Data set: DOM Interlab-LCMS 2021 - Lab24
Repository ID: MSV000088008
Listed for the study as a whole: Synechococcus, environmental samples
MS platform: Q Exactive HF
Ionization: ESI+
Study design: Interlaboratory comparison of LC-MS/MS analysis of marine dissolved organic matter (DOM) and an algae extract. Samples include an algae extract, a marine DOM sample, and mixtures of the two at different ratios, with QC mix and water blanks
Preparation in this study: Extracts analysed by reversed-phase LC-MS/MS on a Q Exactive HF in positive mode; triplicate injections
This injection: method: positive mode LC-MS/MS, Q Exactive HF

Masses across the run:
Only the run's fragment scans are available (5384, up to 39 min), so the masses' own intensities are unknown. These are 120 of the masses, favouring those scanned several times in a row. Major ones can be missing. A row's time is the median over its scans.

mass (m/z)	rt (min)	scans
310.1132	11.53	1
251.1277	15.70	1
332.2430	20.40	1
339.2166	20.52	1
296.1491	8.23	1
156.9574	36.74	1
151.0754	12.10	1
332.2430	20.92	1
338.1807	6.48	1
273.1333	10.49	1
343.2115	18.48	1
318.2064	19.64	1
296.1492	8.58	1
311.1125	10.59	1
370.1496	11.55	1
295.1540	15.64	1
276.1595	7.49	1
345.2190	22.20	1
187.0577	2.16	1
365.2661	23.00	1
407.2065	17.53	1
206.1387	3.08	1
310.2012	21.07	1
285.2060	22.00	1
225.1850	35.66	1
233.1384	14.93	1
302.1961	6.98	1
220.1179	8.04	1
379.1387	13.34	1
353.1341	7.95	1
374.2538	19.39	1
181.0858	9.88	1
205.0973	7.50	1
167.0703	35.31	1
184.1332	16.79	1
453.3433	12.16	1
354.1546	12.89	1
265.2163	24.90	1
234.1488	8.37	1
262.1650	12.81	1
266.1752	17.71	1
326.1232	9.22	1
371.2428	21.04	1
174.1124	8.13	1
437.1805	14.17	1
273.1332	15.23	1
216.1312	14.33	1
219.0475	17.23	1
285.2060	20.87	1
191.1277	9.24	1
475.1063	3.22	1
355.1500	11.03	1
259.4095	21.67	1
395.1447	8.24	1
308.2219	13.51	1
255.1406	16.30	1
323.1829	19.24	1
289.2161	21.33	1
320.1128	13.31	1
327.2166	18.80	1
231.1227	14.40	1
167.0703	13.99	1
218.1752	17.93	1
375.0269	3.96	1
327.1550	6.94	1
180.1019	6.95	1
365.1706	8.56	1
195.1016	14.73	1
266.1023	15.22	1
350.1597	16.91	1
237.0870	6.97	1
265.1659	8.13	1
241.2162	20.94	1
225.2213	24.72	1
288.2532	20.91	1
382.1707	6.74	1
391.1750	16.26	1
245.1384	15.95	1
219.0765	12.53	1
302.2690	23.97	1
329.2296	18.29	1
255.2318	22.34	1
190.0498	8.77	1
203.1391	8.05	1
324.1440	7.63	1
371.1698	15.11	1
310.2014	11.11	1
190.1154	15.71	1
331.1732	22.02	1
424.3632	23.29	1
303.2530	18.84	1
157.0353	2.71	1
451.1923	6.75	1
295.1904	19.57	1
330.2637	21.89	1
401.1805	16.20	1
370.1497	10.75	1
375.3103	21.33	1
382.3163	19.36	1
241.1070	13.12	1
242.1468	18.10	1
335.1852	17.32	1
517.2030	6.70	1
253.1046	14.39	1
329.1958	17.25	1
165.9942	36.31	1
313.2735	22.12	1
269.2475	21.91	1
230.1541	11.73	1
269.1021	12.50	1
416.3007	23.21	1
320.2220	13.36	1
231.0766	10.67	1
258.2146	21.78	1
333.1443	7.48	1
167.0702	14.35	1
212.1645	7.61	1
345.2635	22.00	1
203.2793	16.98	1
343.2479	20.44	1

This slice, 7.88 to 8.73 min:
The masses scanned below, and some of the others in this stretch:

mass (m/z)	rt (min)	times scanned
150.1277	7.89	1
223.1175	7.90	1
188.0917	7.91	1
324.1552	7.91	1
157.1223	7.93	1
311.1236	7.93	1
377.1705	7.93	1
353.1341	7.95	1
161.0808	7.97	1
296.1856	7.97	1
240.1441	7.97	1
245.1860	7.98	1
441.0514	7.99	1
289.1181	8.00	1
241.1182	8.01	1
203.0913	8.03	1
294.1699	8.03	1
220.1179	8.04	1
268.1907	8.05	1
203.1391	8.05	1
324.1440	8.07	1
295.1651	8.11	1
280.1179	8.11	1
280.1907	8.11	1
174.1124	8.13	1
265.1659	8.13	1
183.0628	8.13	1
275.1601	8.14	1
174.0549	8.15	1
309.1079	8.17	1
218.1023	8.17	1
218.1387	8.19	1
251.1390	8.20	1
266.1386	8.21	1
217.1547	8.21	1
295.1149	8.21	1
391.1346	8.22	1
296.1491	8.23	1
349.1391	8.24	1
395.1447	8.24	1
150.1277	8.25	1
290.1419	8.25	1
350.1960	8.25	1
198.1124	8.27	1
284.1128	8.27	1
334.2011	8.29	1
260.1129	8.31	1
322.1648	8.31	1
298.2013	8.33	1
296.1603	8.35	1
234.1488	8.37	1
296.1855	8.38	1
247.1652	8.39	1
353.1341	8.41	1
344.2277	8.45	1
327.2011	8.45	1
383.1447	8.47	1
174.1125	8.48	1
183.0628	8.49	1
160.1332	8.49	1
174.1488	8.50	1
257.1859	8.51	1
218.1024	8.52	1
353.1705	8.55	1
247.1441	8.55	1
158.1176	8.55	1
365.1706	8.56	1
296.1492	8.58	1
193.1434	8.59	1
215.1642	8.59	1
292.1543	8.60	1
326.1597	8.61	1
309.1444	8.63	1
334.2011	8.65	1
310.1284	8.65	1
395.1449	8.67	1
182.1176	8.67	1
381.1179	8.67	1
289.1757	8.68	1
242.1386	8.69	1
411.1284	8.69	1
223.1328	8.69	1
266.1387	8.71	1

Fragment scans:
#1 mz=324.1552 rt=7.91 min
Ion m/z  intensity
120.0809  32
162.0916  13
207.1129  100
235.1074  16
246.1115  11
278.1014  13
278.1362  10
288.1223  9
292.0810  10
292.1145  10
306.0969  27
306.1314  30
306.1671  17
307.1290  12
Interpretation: Tentative composition C15H22N3O5+.
Fragment ions:
- m/z 307.1290 C15H19N2O5+
- m/z 235.1074 C12H15N2O3+
- m/z 207.1129 C11H15N2O2+
- m/z 162.0916 C10H12NO+
- m/z 120.0809 C8H10N+

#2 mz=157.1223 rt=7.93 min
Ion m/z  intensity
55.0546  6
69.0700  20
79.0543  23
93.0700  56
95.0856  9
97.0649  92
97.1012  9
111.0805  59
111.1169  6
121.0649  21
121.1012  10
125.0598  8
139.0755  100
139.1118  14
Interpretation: C9H17O2+; most likely C9H16O2 as [M+H]+. No structure assigned.
Fragment ions:
- m/z 139.1118 C9H15O+
- m/z 121.1012 C9H13+
- m/z 111.1169 C8H15+
- m/z 111.0805 C7H11O+
- m/z 97.1012 C7H13+
- m/z 97.0649 C6H9O+
- m/z 95.0856 C7H11+
- m/z 93.0700 C7H9+
- m/z 79.0543 C6H7+
- m/z 69.0700 C5H9+
- m/z 55.0546 C4H7+

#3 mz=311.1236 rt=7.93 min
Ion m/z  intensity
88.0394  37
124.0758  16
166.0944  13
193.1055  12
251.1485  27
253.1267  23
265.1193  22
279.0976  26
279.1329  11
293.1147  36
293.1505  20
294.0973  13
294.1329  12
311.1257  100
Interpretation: C14H19N2O6+; most likely C14H18N2O6 as [M+H]+. No structure assigned.
Fragment ions:
- m/z 311.1257 C14H19N2O6+ (precursor)
- m/z 294.0973 C14H16NO6+
- m/z 279.0976 C13H15N2O5+
- m/z 265.1193 C13H17N2O4+
- m/z 124.0758 C7H10NO+
- m/z 88.0394 C3H6NO2+

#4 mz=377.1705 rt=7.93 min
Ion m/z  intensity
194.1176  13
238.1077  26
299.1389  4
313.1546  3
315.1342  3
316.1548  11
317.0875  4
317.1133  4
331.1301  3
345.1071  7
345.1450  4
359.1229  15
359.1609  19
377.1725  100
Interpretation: Tentative composition C19H25N2O6+.
Fragment ions:
- m/z 377.1725 C19H25N2O6+ (precursor)
- m/z 359.1609 C19H23N2O5+
- m/z 345.1450 C18H21N2O5+
- m/z 331.1301 C17H19N2O5+
- m/z 317.1133 C16H17N2O5+
- m/z 316.1548 C18H22NO4+
- m/z 315.1342 C17H19N2O4+
- m/z 313.1546 C18H21N2O3+
- m/z 299.1389 C17H19N2O3+
- m/z 238.1077 C12H16NO4+
- m/z 194.1176 C11H16NO2+

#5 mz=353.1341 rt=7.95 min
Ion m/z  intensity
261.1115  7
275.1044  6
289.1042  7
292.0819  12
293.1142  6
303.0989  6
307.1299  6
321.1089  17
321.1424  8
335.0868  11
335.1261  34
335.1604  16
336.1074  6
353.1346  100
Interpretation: Tentative composition C16H21N2O7+. The call may need more than this one scan.
Fragment ions:
- m/z 353.1346 C16H21N2O7+ (precursor)
- m/z 336.1074 C16H18NO7+
- m/z 321.1089 C15H17N2O6+
- m/z 307.1299 C15H19N2O5+
- m/z 293.1142 C14H17N2O5+
- m/z 292.0819 C14H14NO6+
- m/z 289.1042 C11H17N2O7+
- m/z 261.1115 C15H17O4+

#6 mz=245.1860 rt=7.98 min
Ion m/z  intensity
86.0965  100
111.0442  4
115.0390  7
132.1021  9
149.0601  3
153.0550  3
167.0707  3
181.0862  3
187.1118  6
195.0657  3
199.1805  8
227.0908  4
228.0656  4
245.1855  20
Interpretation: Tentatively Leucylleucine, CC(C)CC(N)C(=O)NC(CC(C)C)C(=O)O or a related isomer (C12H24N2O3, [M+H]+). Likely class: Carboxylic acids and derivatives.
Fragment ions:
- m/z 245.1855 C12H25N2O3+ (precursor)
- m/z 199.1805 C11H23N2O+
- m/z 132.1021 C6H14NO2+
- m/z 115.0390 C5H7O3+
- m/z 86.0965 C5H12N+
Ranked candidates for C12H24N2O3 [M+H]+:
- Leucylleucine, CC(C)CC(N)C(=O)NC(CC(C)C)C(=O)O, p=9%
- H-Leu-Ile-OH, CCC(C)C(NC(=O)C(N)CC(C)C)C(=O)O, p=7%
- 2-(2-aminohexanoylamino)-4-methylpentanoic acid, CCCCC(N)C(=O)NC(CC(C)C)C(=O)O, p=3%
- none of these, p=81%

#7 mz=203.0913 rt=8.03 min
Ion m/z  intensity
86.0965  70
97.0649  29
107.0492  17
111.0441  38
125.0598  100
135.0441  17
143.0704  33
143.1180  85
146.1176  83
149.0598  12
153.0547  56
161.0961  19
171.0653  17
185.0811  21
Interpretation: Mass differences fit H2O to 185.0811, CH4O to 171.0653, 3 H2O to 149.0598, C2H4O2 to 143.0704. Small ions: 171.0653 C8H11O4+, 143.0704 C7H11O3+, 125.0598 C7H9O2+, 111.0441 C6H7O2+, 97.0649 C6H9O+. No formula scored well. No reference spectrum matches.

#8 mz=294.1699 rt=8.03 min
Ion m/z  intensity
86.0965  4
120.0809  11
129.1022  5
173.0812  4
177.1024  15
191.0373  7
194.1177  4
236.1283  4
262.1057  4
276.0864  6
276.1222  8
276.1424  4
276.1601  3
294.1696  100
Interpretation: Tentative composition C16H24NO4+. The call may need more than this one scan.

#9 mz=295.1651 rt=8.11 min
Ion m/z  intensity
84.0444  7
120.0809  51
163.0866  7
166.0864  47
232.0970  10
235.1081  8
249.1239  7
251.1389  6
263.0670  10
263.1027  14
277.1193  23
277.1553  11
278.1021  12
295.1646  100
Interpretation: Tentative composition C15H23N2O4+. Likely class: Carboxylic acids and derivatives.
Fragment ions:
- m/z 295.1646 C15H23N2O4+ (precursor)
- m/z 277.1553 C15H21N2O3+
- m/z 251.1389 C13H19N2O3+
- m/z 249.1239 C13H17N2O3+
- m/z 235.1081 C12H15N2O3+
- m/z 232.0970 C13H14NO3+
- m/z 166.0864 C9H12NO2+
- m/z 163.0866 C9H11N2O+
- m/z 120.0809 C8H10N+
- m/z 84.0444 C4H6NO+

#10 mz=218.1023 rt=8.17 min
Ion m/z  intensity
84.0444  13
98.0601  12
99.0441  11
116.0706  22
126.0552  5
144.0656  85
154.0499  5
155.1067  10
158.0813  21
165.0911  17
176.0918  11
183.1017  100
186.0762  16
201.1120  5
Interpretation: C9H16NO5+; most likely C9H15NO5 as [M+H]+. No structure assigned. Likely class: Carboxylic acids and derivatives.
Fragment ions:
- m/z 186.0762 C8H12NO4+
- m/z 176.0918 C7H14NO4+
- m/z 158.0813 C7H12NO3+
- m/z 154.0499 C7H8NO3+
- m/z 144.0656 C6H10NO3+
- m/z 126.0552 C6H8NO2+
- m/z 116.0706 C5H10NO2+
- m/z 99.0441 C5H7O2+
- m/z 98.0601 C5H8NO+
- m/z 84.0444 C4H6NO+
Ranked candidates for C9H15NO5 [M+H]+:
- dimethyl (2S)-2-acetamidopentanedioate, COC(=O)CCC(NC(C)=O)C(=O)OC, p=45%
- 2-(butanoylamino)pentanedioic acid, CCCC(=O)NC(CCC(=O)O)C(=O)O, p=16%
- none of these, p=39%

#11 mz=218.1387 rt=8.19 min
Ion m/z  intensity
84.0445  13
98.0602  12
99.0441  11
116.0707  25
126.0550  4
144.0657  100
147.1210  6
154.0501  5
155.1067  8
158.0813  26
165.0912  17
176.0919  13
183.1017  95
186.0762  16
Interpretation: The ion is C10H20NO4+. A better scan would help confirm this.
Fragment ions:
- m/z 183.1017 C10H15O3+
- m/z 176.0919 C7H14NO4+
- m/z 165.0912 C10H13O2+
- m/z 158.0813 C7H12NO3+
- m/z 155.1067 C9H15O2+
- m/z 144.0657 C6H10NO3+
- m/z 116.0707 C5H10NO2+
- m/z 99.0441 C5H7O2+
- m/z 98.0602 C5H8NO+
- m/z 84.0445 C4H6NO+

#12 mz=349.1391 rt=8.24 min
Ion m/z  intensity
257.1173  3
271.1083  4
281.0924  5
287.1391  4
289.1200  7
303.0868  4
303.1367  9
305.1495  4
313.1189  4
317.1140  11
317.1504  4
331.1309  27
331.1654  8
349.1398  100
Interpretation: Mass differences fit CH4O to 317.1140, 2 H2O to 313.1189, CO2 to 305.1495. No formula scored well. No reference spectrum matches.

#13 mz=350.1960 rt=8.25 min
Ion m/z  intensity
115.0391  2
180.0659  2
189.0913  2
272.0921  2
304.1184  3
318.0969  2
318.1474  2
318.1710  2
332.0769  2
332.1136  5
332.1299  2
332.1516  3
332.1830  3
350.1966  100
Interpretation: Mass differences fit CH4O to 318.1710. Small ions: 115.0391 C5H7O3+. No formula scored well. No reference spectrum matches.

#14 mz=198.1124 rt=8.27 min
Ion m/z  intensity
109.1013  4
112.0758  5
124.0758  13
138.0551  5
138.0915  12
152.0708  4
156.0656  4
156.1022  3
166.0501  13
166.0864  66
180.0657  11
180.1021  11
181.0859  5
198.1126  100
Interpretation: The ion is C10H16NO3+.
Fragment ions:
- m/z 198.1126 C10H16NO3+ (precursor)
- m/z 181.0859 C10H13O3+
- m/z 180.1021 C10H14NO2+
- m/z 166.0864 C9H12NO2+
- m/z 156.1022 C8H14NO2+
- m/z 156.0656 C7H10NO3+
- m/z 152.0708 C8H10NO2+
- m/z 138.0915 C8H12NO+
- m/z 138.0551 C7H8NO2+
- m/z 124.0758 C7H10NO+
- m/z 112.0758 C6H10NO+
- m/z 109.1013 C8H13+

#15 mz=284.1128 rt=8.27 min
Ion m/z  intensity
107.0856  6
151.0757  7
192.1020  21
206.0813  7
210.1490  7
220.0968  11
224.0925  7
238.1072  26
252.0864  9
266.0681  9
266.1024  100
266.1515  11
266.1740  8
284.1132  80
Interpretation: C13H18NO6+; most likely C13H17NO6 as [M+H]+. No structure assigned.
Fragment ions:
- m/z 284.1132 C13H18NO6+ (precursor)
- m/z 266.1024 C13H16NO5+
- m/z 252.0864 C12H14NO5+
- m/z 238.1072 C12H16NO4+
- m/z 224.0925 C11H14NO4+
- m/z 220.0968 C12H14NO3+
- m/z 206.0813 C11H12NO3+
- m/z 192.1020 C11H14NO2+
- m/z 151.0757 C9H11O2+
- m/z 107.0856 C8H11+

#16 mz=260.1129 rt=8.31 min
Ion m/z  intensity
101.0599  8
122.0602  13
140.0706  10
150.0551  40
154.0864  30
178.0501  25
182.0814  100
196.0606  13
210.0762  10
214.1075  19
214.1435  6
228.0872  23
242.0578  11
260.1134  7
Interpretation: C11H18NO6+; most likely C11H17NO6 as [M+H]+. No structure assigned. Likely class: Carboxylic acids and derivatives.
Fragment ions:
- m/z 260.1134 C11H18NO6+ (precursor)
- m/z 228.0872 C10H14NO5+
- m/z 214.1075 C10H16NO4+
- m/z 210.0762 C10H12NO4+
- m/z 196.0606 C9H10NO4+
- m/z 182.0814 C9H12NO3+
- m/z 178.0501 C9H8NO3+
- m/z 154.0864 C8H12NO2+
- m/z 150.0551 C8H8NO2+
- m/z 140.0706 C7H10NO2+
- m/z 122.0602 C7H8NO+
- m/z 101.0599 C5H9O2+

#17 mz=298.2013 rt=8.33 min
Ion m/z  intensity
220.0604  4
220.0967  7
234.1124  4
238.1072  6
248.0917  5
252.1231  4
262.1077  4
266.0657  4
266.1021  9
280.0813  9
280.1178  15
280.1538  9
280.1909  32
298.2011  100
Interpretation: Tentative composition C16H28NO4+.

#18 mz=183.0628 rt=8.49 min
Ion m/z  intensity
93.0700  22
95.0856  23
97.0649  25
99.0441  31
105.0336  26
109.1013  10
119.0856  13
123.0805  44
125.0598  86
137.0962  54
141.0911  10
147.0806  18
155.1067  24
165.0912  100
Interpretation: Tentative composition C7H12NaO4+. Another ion of the same compound would help confirm this.

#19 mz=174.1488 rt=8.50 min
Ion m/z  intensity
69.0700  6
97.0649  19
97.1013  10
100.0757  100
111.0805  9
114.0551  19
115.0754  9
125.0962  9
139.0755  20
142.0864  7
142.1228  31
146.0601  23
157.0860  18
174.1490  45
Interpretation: C9H20NO2+; most likely C9H19NO2 as [M+H]+. No structure assigned.
Fragment ions:
- m/z 174.1490 C9H20NO2+ (precursor)
- m/z 142.1228 C8H16NO+
- m/z 125.0962 C8H13O+
- m/z 115.0754 C6H11O2+
- m/z 111.0805 C7H11O+
- m/z 100.0757 C5H10NO+
- m/z 97.1013 C7H13+
- m/z 97.0649 C6H9O+
- m/z 69.0700 C5H9+

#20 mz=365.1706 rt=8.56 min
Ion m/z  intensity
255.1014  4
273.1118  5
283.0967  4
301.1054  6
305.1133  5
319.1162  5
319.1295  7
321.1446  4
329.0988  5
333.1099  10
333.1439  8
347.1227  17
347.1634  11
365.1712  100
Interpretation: Tentative composition C18H25N2O6+. Another ion of the same compound would help confirm this.
Fragment ions:
- m/z 365.1712 C18H25N2O6+ (precursor)
- m/z 333.1439 C17H21N2O5+
- m/z 321.1446 C16H21N2O5+
- m/z 319.1295 C16H19N2O5+
- m/z 305.1133 C15H17N2O5+
- m/z 283.0967 C17H15O4+
- m/z 273.1118 C16H17O4+
- m/z 255.1014 C16H15O3+

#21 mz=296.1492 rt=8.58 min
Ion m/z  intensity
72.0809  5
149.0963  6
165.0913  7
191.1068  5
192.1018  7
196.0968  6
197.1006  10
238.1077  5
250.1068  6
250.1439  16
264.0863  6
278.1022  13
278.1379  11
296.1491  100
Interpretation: C15H22NO5+; most likely C15H21NO5 as [M+H]+. No structure assigned.
Fragment ions:
- m/z 296.1491 C15H22NO5+ (precursor)
- m/z 250.1439 C14H20NO3+
- m/z 250.1068 C13H16NO4+
- m/z 238.1077 C12H16NO4+
- m/z 196.0968 C10H14NO3+
- m/z 192.1018 C11H14NO2+
- m/z 191.1068 C12H15O2+
- m/z 165.0913 C10H13O2+
- m/z 149.0963 C10H13O+
- m/z 72.0809 C4H10N+

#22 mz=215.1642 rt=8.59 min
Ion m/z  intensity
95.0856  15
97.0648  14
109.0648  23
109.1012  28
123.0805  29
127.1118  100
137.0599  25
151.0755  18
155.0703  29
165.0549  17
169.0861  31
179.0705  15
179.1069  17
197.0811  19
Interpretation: C12H23O3+; most likely C12H22O3 as [M+H]+. No structure assigned.

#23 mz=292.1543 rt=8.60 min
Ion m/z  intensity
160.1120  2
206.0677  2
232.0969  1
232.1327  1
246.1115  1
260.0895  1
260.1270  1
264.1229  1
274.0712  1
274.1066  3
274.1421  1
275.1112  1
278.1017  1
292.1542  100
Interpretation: Tentative composition C16H22NO4+. A better scan would help confirm this.

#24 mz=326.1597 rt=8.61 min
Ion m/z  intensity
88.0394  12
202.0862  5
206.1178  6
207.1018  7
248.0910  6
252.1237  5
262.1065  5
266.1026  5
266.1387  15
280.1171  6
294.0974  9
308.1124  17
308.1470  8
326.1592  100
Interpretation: The ion is C16H24NO6+.
Fragment ions:
- m/z 326.1592 C16H24NO6+ (precursor)
- m/z 266.1387 C14H20NO4+
- m/z 266.1026 C13H16NO5+
- m/z 252.1237 C13H18NO4+
- m/z 248.0910 C13H14NO4+
- m/z 207.1018 C12H15O3+
- m/z 206.1178 C12H16NO2+
- m/z 88.0394 C3H6NO2+

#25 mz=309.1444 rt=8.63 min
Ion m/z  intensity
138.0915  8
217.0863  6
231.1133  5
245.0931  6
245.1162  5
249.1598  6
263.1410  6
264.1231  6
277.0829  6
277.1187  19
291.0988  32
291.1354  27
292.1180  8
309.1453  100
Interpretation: Tentative composition C15H21N2O5+.
Fragment ions:
- m/z 309.1453 C15H21N2O5+ (precursor)
- m/z 292.1180 C15H18NO5+
- m/z 277.1187 C14H17N2O4+
- m/z 264.1231 C14H18NO4+
- m/z 245.0931 C13H13N2O3+
- m/z 231.1133 C13H15N2O2+
- m/z 217.0863 C13H13O3+
- m/z 138.0915 C8H12NO+

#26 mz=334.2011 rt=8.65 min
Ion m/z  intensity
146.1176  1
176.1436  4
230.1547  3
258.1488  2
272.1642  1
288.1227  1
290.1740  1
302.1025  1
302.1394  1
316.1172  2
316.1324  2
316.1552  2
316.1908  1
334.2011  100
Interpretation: Tentative composition C19H28NO4+. A better scan would help confirm this.

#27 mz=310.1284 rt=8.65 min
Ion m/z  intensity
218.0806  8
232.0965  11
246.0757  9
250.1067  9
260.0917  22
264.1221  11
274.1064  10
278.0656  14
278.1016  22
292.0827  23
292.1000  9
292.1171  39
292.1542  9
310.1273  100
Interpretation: C15H20NO6+; most likely C15H19NO6 as [M+H]+. No structure assigned.
Fragment ions:
- m/z 310.1273 C15H20NO6+ (precursor)
- m/z 278.1016 C14H16NO5+
- m/z 260.0917 C14H14NO4+
- m/z 250.1067 C13H16NO4+
- m/z 246.0757 C13H12NO4+
- m/z 232.0965 C13H14NO3+
- m/z 218.0806 C12H12NO3+

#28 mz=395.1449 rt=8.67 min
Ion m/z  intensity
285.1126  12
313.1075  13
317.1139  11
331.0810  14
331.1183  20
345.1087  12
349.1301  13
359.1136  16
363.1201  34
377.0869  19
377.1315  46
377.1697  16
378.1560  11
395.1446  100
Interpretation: Reads as calcium adduct ion (CaC12H27N4O8+).

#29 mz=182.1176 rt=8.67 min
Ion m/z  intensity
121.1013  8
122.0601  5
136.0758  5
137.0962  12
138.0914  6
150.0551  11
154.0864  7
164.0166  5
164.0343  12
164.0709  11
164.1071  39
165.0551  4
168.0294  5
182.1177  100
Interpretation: C10H16NO2+; most likely C10H15NO2 as [M+H]+. No structure assigned.
Fragment ions:
- m/z 182.1177 C10H16NO2+ (precursor)
- m/z 164.1071 C10H14NO+
- m/z 154.0864 C8H12NO2+
- m/z 138.0914 C8H12NO+
- m/z 137.0962 C9H13O+
- m/z 136.0758 C8H10NO+
- m/z 122.0601 C7H8NO+
- m/z 121.1013 C9H13+

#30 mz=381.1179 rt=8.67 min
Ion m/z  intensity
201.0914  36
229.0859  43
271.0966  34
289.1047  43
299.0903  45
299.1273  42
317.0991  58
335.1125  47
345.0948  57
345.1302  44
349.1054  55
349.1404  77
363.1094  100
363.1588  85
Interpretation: Mass differences fit CH2O2 to 335.1125. No formula scored well. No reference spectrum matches.

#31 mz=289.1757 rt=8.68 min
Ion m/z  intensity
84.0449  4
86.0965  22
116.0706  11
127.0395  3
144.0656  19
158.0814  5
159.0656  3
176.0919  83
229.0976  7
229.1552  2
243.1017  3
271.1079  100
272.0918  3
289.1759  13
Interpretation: C13H25N2O5+; most likely C13H24N2O5 as [M+H]+. No structure assigned. Likely class: Carboxylic acids and derivatives.
Fragment ions:
- m/z 289.1759 C13H25N2O5+ (precursor)
- m/z 176.0919 C7H14NO4+
- m/z 158.0814 C7H12NO3+
- m/z 144.0656 C6H10NO3+
- m/z 116.0706 C5H10NO2+
- m/z 86.0965 C5H12N+

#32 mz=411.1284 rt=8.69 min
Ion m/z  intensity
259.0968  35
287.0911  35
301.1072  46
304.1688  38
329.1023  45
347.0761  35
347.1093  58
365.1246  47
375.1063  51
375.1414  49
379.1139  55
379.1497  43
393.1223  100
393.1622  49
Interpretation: C19H23O10+; most likely C19H22O10 as [M+H]+. No structure assigned.
Fragment ions:
- m/z 347.0761 C17H15O8+
- m/z 329.1023 C18H17O6+
- m/z 301.1072 C17H17O5+
- m/z 287.0911 C16H15O5+
- m/z 259.0968 C15H15O4+

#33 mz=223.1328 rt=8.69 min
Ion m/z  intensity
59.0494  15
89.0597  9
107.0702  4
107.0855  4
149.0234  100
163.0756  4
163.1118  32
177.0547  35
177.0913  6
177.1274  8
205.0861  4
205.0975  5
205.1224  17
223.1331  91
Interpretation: C13H19O3+; most likely C13H18O3 as [M+H]+. No structure assigned.

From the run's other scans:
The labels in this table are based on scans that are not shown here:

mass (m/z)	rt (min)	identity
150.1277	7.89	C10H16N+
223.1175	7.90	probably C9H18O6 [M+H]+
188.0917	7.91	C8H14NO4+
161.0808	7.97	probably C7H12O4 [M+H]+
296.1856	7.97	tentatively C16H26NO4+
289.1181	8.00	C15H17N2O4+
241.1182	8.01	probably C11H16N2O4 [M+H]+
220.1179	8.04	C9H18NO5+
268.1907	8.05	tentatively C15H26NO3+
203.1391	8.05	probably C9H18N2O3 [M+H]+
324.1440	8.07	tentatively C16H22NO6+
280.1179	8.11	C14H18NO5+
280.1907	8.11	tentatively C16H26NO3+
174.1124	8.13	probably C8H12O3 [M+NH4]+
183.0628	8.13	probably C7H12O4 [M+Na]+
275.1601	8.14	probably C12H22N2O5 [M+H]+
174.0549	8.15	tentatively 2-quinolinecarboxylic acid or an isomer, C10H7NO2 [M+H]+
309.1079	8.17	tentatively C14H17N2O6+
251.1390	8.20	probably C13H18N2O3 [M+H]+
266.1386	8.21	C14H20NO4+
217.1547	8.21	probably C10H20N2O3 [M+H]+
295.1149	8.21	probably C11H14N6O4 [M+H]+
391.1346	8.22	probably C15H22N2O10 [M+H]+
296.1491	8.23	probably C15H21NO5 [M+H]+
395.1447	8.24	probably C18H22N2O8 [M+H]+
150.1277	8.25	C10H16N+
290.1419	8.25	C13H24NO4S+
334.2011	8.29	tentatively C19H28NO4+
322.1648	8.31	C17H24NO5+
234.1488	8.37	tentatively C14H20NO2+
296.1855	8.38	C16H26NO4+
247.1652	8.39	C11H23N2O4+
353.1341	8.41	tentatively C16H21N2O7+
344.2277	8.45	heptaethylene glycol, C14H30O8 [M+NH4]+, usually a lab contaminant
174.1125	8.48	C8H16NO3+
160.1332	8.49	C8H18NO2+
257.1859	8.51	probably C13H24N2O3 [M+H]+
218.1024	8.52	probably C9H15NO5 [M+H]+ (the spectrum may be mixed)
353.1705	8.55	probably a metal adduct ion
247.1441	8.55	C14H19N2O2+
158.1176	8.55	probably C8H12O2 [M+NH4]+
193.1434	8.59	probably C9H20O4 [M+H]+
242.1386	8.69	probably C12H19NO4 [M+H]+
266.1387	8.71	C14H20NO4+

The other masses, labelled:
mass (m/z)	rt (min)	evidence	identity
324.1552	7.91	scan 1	tentatively C15H22N3O5+
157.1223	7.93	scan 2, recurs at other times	probably C9H16O2 [M+H]+ (perhaps background, or a peak's tail)
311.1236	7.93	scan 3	probably C14H18N2O6 [M+H]+
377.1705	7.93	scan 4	tentatively C19H25N2O6+
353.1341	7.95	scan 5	tentatively C16H21N2O7+
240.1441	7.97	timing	probably [M+NH4]+ of the molecule that gives 223.1175 (C9H18O6)
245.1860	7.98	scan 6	tentatively Leucylleucine or an isomer, C12H24N2O3 [M+H]+
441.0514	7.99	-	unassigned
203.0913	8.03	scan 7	unassigned
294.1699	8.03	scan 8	tentatively C16H24NO4+
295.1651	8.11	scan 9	tentatively C15H23N2O4+
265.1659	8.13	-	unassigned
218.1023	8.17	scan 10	probably C9H15NO5 [M+H]+
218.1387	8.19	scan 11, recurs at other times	probably C10H20NO4+ (perhaps background, or a peak's tail)
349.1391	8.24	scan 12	unassigned
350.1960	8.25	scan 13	unassigned
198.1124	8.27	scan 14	C10H16NO3+
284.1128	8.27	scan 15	probably C13H17NO6 [M+H]+
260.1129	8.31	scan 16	probably C11H17NO6 [M+H]+
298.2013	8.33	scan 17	tentatively C16H28NO4+
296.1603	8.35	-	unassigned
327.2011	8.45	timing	probably [M+H]+ of the molecule that gives 344.2277 (heptaethylene glycol), usually a lab contaminant
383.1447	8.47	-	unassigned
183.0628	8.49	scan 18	tentatively C7H12NaO4+
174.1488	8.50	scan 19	probably C9H19NO2 [M+H]+
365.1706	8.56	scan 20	tentatively C18H25N2O6+
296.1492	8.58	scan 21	probably C15H21NO5 [M+H]+
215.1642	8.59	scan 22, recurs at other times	probably C12H22O3 [M+H]+ (perhaps background, or a peak's tail)
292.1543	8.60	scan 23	tentatively C16H22NO4+
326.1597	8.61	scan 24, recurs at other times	C16H24NO6+ (perhaps background, or a peak's tail)
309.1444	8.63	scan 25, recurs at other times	tentatively C15H21N2O5+ (perhaps background, or a peak's tail)
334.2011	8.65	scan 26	tentatively C19H28NO4+
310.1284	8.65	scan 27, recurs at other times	probably C15H19NO6 [M+H]+ (perhaps background, or a peak's tail)
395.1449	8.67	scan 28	probably a calcium adduct ion
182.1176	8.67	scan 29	probably C10H15NO2 [M+H]+
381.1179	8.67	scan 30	unassigned
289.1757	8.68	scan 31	probably C13H24N2O5 [M+H]+
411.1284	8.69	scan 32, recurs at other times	probably C19H22O10 [M+H]+ (perhaps background, or a peak's tail)
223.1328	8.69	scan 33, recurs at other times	probably C13H18O3 [M+H]+ (perhaps background, or a peak's tail)

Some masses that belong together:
- At 7.90 min, 2 masses probably come from one molecule, C9H18O6: 223.1175 [M+H]+ and 240.1441 [M+NH4]+.
- At 8.45 min, 2 masses probably come from one molecule, heptaethylene glycol (C14H30O8), usually a lab contaminant: 344.2277 [M+NH4]+ and 327.2011 [M+H]+.